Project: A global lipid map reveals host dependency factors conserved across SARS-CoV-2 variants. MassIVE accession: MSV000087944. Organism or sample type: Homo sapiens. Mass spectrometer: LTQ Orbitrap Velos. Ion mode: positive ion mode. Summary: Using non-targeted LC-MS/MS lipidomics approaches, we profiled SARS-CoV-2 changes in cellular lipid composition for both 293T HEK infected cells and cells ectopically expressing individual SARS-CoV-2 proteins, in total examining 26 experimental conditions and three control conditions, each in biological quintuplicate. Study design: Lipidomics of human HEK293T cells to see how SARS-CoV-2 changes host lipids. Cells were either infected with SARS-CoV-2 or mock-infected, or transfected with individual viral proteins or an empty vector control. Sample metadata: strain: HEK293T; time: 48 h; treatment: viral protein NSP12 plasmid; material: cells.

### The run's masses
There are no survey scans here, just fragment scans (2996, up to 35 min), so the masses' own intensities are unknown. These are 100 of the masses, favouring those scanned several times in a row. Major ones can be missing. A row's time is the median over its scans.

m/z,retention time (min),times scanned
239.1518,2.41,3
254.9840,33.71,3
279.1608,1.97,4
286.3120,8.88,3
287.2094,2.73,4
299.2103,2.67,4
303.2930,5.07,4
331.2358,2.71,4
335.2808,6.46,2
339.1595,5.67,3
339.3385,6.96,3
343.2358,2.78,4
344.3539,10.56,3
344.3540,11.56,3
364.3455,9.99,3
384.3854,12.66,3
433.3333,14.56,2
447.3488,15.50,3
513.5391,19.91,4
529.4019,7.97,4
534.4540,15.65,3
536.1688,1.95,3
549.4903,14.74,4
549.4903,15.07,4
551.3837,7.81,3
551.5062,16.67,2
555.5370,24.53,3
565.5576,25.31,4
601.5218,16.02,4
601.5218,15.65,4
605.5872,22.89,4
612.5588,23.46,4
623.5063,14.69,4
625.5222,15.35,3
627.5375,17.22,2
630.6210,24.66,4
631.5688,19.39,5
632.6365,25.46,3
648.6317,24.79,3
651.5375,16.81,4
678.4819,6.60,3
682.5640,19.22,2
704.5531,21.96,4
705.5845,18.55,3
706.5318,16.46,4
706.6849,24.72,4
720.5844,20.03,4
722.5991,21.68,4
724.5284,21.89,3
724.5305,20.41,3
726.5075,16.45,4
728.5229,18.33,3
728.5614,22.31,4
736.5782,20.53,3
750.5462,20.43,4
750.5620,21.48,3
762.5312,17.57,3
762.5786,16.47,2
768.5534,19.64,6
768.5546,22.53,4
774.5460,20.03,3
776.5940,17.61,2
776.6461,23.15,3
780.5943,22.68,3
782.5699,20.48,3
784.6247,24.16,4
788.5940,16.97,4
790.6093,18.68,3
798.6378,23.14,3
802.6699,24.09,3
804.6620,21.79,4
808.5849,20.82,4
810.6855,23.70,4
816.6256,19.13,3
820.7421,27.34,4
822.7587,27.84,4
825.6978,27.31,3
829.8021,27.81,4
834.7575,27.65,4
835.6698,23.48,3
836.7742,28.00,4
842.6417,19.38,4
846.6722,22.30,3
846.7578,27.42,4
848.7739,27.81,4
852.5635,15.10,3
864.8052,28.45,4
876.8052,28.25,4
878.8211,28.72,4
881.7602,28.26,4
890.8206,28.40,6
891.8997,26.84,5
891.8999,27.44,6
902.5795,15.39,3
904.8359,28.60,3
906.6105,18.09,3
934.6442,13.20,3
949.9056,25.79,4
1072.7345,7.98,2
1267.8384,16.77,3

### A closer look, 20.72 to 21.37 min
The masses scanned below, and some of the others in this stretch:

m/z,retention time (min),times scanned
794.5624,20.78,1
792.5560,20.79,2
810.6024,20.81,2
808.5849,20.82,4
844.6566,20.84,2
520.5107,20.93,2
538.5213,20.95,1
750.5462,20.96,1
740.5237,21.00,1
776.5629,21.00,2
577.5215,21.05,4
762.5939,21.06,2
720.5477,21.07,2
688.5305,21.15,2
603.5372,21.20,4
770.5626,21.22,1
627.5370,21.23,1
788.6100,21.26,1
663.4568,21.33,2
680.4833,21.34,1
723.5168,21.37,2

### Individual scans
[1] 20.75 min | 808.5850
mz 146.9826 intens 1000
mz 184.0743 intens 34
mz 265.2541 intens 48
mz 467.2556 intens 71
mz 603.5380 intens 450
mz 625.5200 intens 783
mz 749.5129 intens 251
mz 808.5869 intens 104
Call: Neutral losses: C3H9N to 749.5129. Composition C44H84NNaO8P+; not identified further. Likely class: Glycerophospholipids.

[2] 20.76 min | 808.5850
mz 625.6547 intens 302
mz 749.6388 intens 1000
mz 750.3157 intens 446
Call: Composition C44H84NNaO8P+; not identified further. This scan alone may not settle the call. Some main peaks are unassigned, so the spectrum may be mixed.

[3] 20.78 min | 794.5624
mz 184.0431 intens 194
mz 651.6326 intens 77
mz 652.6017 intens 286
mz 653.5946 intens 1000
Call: Ion formula probably C45H79NO8P+. The selected precursor is its M+2 isotope peak.

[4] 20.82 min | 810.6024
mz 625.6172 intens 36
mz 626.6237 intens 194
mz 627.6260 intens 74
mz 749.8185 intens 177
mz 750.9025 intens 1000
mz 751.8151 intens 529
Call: Composition C46H85NO8P+; not identified further. This scan alone may not settle the call. Some main peaks are unassigned, so the spectrum may be mixed.

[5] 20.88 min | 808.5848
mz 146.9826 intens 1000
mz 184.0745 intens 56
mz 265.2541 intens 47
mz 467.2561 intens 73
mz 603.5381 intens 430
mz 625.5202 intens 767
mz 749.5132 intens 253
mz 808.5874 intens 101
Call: Neutral losses: C3H9N to 749.5132. Assigned ions: 749.5132 C41H75NaO8P+, 603.5381 C39H71O4+, 467.2561 C23H41NaO6P+, 146.9826 C2H5NaO4P+. Composition C44H84NNaO8P+; not identified further. Likely class: Glycerophospholipids.

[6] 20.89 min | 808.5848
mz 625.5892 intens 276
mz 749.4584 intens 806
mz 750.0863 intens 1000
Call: Ion formula probably C44H84NNaO8P+. This scan alone may not settle the call. Some main peaks are unassigned, so the spectrum may be mixed.

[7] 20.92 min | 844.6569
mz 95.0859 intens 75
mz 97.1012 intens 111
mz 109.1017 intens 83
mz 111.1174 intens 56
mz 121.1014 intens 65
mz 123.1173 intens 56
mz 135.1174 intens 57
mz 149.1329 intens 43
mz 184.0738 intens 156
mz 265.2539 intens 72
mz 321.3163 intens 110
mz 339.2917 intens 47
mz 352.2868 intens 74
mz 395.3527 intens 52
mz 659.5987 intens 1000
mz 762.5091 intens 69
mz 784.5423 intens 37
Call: By mass alone: 135.1174 C10H15+, 121.1014 C9H13+, 109.1017 C8H13+, 97.1012 C7H13+, 95.0859 C7H11+.

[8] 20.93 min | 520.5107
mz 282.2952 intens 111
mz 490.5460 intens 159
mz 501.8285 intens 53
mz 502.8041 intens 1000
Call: Ion formula probably C34H66NO2+. Some main peaks are unassigned, so the spectrum may be mixed.

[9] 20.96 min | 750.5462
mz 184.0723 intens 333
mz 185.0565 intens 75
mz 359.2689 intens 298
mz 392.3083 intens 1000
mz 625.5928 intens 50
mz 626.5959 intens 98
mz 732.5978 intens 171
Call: Ion formula probably C43H77NO7P+.

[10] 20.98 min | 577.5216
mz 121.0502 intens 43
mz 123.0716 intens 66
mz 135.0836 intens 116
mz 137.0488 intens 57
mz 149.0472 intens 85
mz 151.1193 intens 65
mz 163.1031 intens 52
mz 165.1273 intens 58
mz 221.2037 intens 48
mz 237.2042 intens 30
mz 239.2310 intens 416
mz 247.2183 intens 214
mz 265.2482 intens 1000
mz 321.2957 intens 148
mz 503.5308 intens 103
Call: Composition C37H69O4+; not identified further. This scan alone may not settle the call. Some main peaks are unassigned, so the spectrum may be mixed.

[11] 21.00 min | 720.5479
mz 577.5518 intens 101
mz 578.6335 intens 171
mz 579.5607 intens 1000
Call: Ion formula probably C39H77NO8P+. The selected precursor is its M+2 isotope peak.

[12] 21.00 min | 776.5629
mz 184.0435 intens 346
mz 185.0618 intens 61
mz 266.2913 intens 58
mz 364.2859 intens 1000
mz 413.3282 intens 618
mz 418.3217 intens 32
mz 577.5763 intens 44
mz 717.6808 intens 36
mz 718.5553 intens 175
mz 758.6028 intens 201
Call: Ion formula probably C45H79NO7P+. This scan alone may not settle the call.

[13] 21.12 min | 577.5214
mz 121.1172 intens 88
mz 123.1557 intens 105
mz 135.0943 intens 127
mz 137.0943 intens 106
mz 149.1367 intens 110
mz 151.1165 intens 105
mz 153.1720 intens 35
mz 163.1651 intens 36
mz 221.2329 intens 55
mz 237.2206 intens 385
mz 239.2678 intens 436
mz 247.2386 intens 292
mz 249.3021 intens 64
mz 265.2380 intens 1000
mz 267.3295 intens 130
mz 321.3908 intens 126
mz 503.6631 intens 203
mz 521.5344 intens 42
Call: Ion formula probably C37H69O4+. Some main peaks are unassigned, so the spectrum may be mixed.

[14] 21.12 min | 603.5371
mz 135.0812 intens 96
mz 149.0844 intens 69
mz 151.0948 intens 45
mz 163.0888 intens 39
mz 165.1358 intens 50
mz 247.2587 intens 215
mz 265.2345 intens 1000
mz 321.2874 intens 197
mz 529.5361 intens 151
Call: Neutral losses: C2H2O3 to 529.5361. Ion formula probably C39H71O4+. This scan alone may not settle the call. Some main peaks are unassigned, so the spectrum may be mixed.

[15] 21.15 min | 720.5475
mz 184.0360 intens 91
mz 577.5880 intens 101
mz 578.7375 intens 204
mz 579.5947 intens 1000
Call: Ion formula probably C39H77NO8P+. The selected precursor is its M+2 isotope peak.

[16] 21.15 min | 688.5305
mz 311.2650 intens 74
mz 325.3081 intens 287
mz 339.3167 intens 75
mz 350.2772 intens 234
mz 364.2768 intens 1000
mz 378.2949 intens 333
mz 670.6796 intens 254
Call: Tentatively the lipid PE 33:0 (C38H76NO8P, [M+H-H2O]+). This scan alone may not settle the call.

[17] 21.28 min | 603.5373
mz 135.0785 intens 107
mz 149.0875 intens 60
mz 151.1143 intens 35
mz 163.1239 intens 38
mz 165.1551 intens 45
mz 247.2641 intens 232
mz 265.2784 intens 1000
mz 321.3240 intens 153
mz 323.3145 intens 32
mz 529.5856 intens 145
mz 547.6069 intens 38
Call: Ion formula probably C39H71O4+. This scan alone may not settle the call. Some main peaks are unassigned, so the spectrum may be mixed.

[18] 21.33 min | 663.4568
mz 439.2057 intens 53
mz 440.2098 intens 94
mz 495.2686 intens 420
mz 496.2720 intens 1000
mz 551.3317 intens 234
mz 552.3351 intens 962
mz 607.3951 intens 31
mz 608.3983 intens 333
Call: Peaks explained: 551.3317 C34H48O4P+, 495.2686 C30H40O4P+, 439.2057 C26H32O4P+. Likely Tris(2,4-di-tert-butylphenyl)phosphate, CC(C)(C)c1ccc(OP(=O)(Oc2ccc(C(C)(C)C)cc2C(C)(C)C)Oc2ccc(C(C)(C)C)cc2C(C)(C)C)c(C(C)(C)C)c1 (C42H63O4P, [M+H]+).

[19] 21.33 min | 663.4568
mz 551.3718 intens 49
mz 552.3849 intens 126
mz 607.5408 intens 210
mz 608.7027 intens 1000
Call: Composition C42H64O4P+; not identified further. This scan alone may not settle the call. Some main peaks are unassigned, so the spectrum may be mixed.

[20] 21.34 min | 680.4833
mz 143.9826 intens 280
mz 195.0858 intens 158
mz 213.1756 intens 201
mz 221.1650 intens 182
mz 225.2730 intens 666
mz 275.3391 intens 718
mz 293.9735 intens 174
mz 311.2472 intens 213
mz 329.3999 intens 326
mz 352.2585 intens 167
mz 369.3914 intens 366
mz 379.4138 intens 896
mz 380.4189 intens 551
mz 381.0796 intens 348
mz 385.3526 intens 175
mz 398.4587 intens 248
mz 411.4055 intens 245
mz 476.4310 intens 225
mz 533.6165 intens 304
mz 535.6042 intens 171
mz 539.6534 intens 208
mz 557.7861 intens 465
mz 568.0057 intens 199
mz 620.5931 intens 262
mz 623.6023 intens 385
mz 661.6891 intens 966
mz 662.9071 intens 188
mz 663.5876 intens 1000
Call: Composition C42H67NO4P+; not identified further. Another ion of the same compound would help confirm this. Some main peaks are unassigned, so the spectrum may be mixed.

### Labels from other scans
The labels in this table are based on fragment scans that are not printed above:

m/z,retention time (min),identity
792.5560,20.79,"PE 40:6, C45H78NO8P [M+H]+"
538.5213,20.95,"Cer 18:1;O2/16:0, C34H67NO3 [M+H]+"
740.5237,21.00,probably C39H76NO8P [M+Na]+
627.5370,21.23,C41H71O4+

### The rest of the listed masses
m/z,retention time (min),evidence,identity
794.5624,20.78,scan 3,perhaps an isotope peak of C45H79NO8P+
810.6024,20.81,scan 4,probably C46H85NO8P+ (the spectrum may be mixed)
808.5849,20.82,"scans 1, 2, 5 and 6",C44H84NNaO8P+
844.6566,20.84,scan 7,unknown
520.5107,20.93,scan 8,tentatively C34H66NO2+ (the spectrum may be mixed)
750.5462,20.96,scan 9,tentatively C43H77NO7P+
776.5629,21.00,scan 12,tentatively C45H79NO7P+
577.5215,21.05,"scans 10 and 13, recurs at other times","probably C37H69O4+ (the spectrum may be mixed) (perhaps background, or a peak's tail)"
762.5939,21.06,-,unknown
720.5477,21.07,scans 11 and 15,perhaps an isotope peak of C39H77NO8P+
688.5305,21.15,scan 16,"tentatively PE 33:0, C38H76NO8P [M+H-H2O]+"
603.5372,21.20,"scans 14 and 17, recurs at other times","tentatively C39H71O4+ (the spectrum may be mixed) (perhaps background, or a peak's tail)"
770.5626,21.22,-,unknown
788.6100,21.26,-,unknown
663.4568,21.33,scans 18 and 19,"likely Tris(2,4-di-tert-butylphenyl)phosphate, C42H63O4P [M+H]+, usually a lab contaminant"
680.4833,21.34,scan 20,probably C42H67NO4P+ (the spectrum may be mixed)
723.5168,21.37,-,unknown